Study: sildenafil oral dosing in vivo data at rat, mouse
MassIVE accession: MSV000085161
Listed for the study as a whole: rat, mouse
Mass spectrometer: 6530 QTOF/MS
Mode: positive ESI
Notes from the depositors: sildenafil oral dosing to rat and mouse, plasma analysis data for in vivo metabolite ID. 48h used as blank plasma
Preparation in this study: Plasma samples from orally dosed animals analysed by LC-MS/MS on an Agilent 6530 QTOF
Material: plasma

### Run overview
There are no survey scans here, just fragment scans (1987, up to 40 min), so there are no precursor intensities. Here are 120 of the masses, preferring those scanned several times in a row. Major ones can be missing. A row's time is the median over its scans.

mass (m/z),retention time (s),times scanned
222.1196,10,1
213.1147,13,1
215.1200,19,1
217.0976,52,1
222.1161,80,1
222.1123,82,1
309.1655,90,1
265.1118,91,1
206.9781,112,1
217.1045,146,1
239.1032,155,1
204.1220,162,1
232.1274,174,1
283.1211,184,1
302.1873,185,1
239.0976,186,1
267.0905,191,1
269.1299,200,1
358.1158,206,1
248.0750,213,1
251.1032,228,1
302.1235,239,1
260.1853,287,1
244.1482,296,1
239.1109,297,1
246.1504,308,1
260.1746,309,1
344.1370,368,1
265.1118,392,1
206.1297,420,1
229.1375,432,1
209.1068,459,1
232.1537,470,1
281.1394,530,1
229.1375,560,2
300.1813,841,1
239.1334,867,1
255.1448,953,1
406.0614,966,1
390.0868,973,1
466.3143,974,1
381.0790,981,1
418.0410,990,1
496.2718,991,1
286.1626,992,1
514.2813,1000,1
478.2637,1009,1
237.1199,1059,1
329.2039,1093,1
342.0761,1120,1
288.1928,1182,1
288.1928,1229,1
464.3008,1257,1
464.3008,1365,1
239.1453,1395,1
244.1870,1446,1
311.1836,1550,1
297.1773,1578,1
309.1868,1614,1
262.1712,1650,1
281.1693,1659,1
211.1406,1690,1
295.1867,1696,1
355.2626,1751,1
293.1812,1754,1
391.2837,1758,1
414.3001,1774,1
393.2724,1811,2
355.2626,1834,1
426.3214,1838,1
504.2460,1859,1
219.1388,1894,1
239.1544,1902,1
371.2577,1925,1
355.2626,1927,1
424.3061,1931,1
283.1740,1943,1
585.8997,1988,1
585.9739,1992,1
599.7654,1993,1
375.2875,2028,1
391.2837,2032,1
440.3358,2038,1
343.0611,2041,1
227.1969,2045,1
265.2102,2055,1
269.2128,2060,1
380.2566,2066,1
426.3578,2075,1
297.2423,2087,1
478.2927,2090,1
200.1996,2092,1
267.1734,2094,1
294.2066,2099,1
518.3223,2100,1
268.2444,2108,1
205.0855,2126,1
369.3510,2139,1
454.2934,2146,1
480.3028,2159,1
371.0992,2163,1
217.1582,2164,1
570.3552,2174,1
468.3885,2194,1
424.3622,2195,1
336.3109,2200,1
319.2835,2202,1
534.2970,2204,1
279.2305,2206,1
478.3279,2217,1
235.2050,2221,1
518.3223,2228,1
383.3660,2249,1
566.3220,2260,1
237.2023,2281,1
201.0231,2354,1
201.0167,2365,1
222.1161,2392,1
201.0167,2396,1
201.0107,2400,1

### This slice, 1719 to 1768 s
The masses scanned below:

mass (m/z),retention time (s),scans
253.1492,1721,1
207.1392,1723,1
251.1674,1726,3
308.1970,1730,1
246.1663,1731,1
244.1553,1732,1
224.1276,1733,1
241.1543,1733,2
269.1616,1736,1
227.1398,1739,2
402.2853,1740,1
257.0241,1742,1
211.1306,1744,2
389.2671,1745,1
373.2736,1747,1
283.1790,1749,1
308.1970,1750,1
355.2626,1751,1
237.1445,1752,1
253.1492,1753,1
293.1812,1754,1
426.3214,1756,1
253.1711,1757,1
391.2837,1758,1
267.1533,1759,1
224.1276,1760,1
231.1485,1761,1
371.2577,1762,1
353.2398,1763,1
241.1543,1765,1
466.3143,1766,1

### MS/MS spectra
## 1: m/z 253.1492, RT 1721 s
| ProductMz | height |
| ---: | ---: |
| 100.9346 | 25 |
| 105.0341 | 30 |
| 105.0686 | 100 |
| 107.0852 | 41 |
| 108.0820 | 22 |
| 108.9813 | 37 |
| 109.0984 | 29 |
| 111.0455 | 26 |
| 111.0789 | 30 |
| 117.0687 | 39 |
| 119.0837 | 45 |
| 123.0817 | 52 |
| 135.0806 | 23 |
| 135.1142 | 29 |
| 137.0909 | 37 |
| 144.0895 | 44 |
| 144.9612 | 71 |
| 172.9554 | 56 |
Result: Unknown.

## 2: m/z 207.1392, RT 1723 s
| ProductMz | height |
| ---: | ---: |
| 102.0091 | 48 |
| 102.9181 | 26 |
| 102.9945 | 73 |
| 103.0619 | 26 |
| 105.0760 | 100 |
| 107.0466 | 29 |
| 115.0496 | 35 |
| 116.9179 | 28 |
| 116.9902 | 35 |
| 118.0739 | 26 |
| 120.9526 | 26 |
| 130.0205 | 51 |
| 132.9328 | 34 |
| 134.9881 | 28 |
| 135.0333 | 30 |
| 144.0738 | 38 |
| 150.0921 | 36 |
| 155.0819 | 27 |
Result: No annotation.

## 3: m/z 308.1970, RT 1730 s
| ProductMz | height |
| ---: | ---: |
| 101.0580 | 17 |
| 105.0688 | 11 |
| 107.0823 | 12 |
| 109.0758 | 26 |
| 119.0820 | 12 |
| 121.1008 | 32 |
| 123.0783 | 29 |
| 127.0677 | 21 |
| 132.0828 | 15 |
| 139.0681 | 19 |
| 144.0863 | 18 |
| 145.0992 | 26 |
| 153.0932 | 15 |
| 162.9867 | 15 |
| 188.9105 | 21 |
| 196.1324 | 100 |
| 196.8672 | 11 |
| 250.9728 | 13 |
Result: Fragments with one fitting formula: 121.1008 C9H13+, 109.0758 C6H9N2+, 105.0688 C8H9+. Ranked ion formulas (unconfirmed): C16H26N3O3+ 0.21.

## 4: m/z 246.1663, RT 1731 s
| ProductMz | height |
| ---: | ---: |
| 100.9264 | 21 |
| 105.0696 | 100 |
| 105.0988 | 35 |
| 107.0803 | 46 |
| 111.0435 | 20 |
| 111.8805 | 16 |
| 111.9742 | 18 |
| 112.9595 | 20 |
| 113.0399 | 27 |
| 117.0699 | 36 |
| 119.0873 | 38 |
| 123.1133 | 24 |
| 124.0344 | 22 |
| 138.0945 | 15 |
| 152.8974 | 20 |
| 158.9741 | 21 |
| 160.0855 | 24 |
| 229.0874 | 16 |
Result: Unassigned.

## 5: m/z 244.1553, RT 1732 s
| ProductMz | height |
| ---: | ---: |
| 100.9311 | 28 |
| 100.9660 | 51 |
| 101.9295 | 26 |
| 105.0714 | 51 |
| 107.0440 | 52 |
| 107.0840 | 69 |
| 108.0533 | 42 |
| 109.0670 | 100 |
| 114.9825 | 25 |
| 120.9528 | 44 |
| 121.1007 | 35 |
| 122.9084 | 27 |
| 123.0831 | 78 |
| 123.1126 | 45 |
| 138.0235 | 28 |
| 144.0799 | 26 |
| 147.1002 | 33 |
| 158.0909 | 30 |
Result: Fragments with one fitting formula: 121.1007 C9H13+.

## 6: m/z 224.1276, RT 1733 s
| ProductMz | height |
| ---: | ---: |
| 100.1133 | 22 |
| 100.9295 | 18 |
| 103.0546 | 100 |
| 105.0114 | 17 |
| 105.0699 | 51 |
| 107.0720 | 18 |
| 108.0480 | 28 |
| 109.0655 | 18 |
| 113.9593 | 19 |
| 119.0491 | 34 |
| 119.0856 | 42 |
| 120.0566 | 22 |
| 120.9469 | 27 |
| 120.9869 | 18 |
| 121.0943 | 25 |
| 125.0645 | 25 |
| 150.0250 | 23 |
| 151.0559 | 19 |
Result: Composition C12H18NO3+; not identified further. Much of the strong signal is not assigned to this ion.

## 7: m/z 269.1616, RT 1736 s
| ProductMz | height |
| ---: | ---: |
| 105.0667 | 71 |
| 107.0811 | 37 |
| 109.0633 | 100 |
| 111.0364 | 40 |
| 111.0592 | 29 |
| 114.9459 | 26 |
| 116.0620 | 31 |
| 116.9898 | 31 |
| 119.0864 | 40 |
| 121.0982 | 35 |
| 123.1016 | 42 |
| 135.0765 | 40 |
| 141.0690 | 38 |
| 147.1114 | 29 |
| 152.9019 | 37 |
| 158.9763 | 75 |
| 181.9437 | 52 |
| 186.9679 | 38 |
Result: Fragments with one fitting formula: 107.0811 C3H11N2O2+.

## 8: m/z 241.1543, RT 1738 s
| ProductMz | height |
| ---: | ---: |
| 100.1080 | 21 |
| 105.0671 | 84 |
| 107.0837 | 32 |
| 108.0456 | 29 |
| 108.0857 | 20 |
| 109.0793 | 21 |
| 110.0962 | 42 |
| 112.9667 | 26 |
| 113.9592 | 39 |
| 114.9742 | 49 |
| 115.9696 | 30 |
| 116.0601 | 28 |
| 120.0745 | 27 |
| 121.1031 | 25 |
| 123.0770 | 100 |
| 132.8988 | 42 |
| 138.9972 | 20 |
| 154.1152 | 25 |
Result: Tentative composition C12H21N2O3+. Much of the strong signal is not assigned to this ion.

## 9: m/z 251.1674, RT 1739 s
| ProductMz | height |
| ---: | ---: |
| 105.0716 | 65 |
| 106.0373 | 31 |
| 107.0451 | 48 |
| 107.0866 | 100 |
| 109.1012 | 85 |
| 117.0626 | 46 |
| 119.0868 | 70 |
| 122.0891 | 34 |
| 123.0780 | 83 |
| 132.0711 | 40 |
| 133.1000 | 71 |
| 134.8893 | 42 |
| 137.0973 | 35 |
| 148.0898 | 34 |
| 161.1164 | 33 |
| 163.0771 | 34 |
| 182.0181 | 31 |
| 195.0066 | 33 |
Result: No annotation.

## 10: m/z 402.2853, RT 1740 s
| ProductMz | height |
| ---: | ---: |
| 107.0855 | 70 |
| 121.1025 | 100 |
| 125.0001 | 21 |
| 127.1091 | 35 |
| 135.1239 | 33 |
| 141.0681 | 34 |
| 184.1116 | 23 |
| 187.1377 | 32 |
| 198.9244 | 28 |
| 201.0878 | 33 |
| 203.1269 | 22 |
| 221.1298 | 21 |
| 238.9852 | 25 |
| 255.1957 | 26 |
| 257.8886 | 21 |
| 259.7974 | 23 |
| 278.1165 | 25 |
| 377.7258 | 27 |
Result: Tentative composition C21H40NO6+. Much of the strong signal is not assigned to this ion.

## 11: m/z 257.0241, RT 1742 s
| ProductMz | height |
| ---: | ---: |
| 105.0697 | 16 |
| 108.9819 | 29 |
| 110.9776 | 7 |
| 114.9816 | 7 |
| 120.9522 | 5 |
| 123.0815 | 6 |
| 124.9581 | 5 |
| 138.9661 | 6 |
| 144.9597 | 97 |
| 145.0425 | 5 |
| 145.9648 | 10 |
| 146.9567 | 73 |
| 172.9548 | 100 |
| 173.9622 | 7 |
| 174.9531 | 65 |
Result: Likely inorganic or metal-containing ion. Estimated probability 0.80.

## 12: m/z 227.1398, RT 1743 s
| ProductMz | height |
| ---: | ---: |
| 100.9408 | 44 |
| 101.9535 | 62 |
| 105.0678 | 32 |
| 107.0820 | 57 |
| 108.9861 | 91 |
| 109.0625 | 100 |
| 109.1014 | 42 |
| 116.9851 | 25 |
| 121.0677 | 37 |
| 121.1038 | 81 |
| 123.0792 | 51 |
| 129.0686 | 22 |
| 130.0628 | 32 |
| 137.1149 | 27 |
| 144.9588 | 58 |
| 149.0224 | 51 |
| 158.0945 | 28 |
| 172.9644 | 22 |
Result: Fragments with one fitting formula: 109.1014 C8H13+.

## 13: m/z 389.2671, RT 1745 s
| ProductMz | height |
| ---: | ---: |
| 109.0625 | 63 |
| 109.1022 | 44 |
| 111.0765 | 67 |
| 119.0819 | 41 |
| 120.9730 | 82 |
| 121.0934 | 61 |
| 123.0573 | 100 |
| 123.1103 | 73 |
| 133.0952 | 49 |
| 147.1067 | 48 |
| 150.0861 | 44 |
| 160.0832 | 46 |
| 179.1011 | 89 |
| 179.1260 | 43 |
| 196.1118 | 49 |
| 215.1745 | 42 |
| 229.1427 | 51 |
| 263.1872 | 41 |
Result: Tentative composition C24H37O4+. This scan alone may not settle the call. Much of the strong signal is not assigned to this ion.

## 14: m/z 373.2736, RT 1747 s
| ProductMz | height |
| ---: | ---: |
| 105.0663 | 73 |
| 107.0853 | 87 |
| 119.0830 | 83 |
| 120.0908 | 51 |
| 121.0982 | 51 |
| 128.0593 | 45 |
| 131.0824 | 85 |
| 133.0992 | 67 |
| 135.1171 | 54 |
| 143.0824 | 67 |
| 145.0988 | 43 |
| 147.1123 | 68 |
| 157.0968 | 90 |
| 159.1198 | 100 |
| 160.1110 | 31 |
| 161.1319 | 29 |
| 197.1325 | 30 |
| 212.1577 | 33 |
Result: Composition C24H37O3+; not identified further. Much of the strong signal is not assigned to this ion.

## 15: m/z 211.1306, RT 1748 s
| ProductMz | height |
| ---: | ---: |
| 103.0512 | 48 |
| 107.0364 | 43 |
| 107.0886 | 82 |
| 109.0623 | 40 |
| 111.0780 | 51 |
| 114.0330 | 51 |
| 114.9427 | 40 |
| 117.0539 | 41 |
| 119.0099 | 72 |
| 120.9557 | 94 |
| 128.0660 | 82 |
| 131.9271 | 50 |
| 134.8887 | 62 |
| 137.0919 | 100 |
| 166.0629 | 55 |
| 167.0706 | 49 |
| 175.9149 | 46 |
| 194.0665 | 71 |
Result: Fragments with one fitting formula: 117.0539 C5H9O3+.

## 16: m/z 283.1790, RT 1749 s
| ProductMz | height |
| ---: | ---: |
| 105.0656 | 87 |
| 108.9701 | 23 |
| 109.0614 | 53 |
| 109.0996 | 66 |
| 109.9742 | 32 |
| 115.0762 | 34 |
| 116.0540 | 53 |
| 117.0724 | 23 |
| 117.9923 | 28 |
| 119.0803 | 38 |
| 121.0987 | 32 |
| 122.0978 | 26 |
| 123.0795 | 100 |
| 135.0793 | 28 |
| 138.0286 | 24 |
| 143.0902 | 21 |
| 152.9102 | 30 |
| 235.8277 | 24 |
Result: Fragments with one fitting formula: 105.0656 C3H9N2O2+.

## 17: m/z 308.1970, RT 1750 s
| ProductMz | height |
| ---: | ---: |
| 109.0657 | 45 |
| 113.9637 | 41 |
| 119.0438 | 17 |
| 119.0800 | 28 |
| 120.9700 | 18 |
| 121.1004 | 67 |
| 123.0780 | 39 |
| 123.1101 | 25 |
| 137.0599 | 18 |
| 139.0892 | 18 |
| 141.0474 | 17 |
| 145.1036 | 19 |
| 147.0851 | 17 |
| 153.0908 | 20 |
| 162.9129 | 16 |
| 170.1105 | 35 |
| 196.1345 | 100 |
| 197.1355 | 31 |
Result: Fragments with one fitting formula: 137.0599 C8H9O2+, 121.1004 C9H13+.

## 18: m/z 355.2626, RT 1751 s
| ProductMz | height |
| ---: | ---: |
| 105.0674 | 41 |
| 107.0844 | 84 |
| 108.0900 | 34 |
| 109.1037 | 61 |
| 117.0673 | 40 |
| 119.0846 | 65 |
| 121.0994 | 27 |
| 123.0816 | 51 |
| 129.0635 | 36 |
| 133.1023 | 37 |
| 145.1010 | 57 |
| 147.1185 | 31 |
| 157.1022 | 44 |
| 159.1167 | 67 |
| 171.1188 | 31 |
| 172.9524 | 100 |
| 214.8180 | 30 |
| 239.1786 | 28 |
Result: Tentative composition C24H35O2+. Much of the strong signal is not assigned to this ion.

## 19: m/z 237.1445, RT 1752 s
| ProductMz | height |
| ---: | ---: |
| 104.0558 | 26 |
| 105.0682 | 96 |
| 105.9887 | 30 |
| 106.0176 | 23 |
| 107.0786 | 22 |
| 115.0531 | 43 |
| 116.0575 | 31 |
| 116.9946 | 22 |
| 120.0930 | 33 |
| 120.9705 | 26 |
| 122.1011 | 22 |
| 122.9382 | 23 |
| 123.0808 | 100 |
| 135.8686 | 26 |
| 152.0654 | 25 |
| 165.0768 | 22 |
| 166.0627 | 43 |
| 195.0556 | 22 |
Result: Unknown.

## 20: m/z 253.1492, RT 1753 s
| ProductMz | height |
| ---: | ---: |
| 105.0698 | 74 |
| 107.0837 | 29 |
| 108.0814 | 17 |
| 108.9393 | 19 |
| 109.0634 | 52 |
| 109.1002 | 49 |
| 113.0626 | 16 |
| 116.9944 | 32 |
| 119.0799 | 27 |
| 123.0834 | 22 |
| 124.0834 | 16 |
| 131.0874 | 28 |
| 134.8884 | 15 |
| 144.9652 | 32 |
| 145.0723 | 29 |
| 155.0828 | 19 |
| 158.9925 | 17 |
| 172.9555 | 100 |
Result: Fragments with one fitting formula: 108.0814 C7H10N+.

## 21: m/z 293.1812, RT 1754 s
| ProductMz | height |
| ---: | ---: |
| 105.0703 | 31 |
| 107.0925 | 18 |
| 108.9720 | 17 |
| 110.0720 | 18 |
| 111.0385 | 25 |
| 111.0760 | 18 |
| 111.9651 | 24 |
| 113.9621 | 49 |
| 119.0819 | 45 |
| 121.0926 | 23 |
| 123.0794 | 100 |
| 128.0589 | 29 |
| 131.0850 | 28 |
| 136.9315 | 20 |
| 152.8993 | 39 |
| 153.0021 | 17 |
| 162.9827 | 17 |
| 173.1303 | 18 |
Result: No confident match or formula.

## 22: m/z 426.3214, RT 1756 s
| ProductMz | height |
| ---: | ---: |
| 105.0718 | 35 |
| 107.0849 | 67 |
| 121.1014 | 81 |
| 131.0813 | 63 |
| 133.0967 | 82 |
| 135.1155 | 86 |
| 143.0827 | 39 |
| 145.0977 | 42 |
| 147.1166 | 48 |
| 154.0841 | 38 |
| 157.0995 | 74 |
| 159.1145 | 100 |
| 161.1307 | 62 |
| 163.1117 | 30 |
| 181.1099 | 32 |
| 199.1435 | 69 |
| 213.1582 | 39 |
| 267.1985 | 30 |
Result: Composition C24H44NO5+; not identified further. Much of the strong signal is not assigned to this ion.

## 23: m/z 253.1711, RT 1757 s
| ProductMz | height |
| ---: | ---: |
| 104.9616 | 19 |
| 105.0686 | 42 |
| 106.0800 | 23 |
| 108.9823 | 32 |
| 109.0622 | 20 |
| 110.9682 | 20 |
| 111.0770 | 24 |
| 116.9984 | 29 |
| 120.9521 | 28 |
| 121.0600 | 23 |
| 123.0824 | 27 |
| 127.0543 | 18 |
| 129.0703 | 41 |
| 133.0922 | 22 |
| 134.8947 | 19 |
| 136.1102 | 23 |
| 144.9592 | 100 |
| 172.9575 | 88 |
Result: Fragments with one fitting formula: 129.0703 C10H9+, 127.0543 C10H7+.

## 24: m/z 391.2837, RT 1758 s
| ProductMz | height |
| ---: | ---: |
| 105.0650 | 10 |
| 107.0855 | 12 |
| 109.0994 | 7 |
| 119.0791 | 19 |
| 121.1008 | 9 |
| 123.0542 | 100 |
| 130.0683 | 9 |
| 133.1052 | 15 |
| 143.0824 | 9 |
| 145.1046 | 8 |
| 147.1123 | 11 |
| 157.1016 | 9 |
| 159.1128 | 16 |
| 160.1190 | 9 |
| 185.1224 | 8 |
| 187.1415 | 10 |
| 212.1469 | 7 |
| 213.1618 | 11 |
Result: Composition C24H39O4+; not identified further. Much of the strong signal is not assigned to this ion.

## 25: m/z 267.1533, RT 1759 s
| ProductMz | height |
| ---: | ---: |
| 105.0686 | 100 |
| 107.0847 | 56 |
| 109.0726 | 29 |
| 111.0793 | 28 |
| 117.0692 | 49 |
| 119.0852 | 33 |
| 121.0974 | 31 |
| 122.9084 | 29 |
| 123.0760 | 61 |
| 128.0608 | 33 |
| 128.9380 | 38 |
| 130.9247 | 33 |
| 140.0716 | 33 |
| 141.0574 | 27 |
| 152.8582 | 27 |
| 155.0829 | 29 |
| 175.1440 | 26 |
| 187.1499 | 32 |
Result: Fragments with one fitting formula: 119.0852 C9H11+, 117.0692 C9H9+, 107.0847 C8H11+.

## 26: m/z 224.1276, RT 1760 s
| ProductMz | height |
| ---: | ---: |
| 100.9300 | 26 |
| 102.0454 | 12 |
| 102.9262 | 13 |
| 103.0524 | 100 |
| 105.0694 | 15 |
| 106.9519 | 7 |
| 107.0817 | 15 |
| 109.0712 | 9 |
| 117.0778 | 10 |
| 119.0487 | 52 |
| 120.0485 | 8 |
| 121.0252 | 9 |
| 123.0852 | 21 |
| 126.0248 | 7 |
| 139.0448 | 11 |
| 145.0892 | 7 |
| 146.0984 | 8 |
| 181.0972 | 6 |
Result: Tentative composition C12H18NO3+. Much of the strong signal is not assigned to this ion.

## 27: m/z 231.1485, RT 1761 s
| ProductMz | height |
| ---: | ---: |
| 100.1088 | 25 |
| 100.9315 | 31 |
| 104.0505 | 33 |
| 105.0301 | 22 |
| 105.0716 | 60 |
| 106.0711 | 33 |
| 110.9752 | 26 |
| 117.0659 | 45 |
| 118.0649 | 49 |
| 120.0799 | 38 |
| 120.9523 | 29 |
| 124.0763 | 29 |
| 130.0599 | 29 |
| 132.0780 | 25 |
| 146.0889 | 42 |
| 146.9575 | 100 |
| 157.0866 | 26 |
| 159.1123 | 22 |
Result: Tentative composition C14H19N2O+. Much of the strong signal is not assigned to this ion.

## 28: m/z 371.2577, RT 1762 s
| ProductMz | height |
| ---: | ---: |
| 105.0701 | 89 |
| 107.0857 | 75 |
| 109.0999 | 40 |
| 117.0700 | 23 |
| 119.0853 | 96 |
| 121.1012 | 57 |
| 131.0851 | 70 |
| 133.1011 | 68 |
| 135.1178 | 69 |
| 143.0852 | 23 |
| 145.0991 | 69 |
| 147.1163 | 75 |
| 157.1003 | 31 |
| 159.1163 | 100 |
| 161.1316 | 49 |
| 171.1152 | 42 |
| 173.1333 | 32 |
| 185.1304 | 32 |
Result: Tentative composition C24H35O3+. Estimated probability 0.80.
Fragment ions:
- 161.1316 = C12H17+
- 159.1163 = C12H15+
- 157.1003 = C12H13+
- 147.1163 = C11H15+
- 143.0852 = C11H11+
- 133.1011 = C10H13+
- 131.0851 = C10H11+
- 121.1012 = C9H13+
- 119.0853 = C9H11+
- 117.0700 = C9H9+
- 107.0857 = C8H11+
- 105.0701 = C8H9+

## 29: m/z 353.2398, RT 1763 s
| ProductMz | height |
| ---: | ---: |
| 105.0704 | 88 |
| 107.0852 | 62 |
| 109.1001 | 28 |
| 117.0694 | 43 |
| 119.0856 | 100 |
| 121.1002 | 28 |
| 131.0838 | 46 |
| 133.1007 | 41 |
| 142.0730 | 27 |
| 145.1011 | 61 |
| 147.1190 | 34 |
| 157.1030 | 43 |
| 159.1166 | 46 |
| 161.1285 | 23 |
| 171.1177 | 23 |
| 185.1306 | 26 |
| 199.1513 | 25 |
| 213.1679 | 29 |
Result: Fragments with one fitting formula: 145.1011 C11H13+, 133.1007 C10H13+, 121.1002 C9H13+, 119.0856 C9H11+, 117.0694 C9H9+, 109.1001 C8H13+, 107.0852 C8H11+, 105.0704 C8H9+.

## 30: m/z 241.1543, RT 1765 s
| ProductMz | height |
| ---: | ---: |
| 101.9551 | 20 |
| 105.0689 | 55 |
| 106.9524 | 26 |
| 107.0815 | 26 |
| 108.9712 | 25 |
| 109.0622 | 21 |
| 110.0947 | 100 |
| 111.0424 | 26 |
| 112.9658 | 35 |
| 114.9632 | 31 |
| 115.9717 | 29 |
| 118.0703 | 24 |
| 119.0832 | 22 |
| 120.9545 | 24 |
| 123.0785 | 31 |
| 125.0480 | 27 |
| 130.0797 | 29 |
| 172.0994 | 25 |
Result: Tentative composition C12H21N2O3+. Much of the strong signal is not assigned to this ion.

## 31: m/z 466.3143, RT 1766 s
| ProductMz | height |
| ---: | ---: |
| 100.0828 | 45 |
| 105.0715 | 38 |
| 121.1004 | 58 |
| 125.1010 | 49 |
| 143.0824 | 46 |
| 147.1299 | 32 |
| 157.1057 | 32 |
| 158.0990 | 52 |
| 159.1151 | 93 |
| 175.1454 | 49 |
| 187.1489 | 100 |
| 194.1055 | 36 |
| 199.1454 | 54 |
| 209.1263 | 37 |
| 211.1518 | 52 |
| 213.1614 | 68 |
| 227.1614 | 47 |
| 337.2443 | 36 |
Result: Composition C26H44NO6+; not identified further. Much of the strong signal is not assigned to this ion.

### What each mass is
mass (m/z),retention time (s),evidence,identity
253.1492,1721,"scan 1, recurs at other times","unknown (perhaps background, or a peak's tail)"
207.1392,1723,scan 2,unknown
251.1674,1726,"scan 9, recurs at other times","unknown (perhaps background, or a peak's tail)"
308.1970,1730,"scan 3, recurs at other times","unknown (perhaps background, or a peak's tail)"
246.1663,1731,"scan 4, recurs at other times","unknown (perhaps background, or a peak's tail)"
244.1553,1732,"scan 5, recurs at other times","unknown (perhaps background, or a peak's tail)"
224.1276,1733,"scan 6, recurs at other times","probably C12H18NO3+ (the spectrum may be mixed) (perhaps background, or a peak's tail)"
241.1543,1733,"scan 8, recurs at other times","tentatively C12H21N2O3+ (the spectrum may be mixed) (perhaps background, or a peak's tail)"
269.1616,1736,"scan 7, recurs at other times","unknown (perhaps background, or a peak's tail)"
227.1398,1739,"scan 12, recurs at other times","unknown (perhaps background, or a peak's tail)"
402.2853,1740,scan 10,tentatively C21H40NO6+ (the spectrum may be mixed)
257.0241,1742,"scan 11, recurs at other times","probably an inorganic or metal-containing ion (perhaps background, or a peak's tail)"
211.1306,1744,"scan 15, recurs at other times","unknown (perhaps background, or a peak's tail)"
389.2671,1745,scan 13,tentatively C24H37O4+ (the spectrum may be mixed)
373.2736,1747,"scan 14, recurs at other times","probably C24H37O3+ (the spectrum may be mixed) (perhaps background, or a peak's tail)"
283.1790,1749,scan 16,unknown
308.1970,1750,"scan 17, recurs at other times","unknown (perhaps background, or a peak's tail)"
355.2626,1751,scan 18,tentatively C24H35O2+ (the spectrum may be mixed)
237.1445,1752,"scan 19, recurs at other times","unknown (perhaps background, or a peak's tail)"
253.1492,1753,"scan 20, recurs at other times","unknown (perhaps background, or a peak's tail)"
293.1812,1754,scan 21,unknown
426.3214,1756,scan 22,probably C24H44NO5+ (the spectrum may be mixed)
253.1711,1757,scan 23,unknown
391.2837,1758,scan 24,probably C24H39O4+ (the spectrum may be mixed)
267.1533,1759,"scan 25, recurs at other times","unknown (perhaps background, or a peak's tail)"
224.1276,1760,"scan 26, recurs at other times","tentatively C12H18NO3+ (the spectrum may be mixed) (perhaps background, or a peak's tail)"
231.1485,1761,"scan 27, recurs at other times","tentatively C14H19N2O+ (the spectrum may be mixed) (perhaps background, or a peak's tail)"
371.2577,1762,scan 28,tentatively C24H35O3+
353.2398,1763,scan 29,unknown
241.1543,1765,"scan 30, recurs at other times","tentatively C12H21N2O3+ (the spectrum may be mixed) (perhaps background, or a peak's tail)"
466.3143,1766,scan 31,probably C26H44NO6+ (the spectrum may be mixed)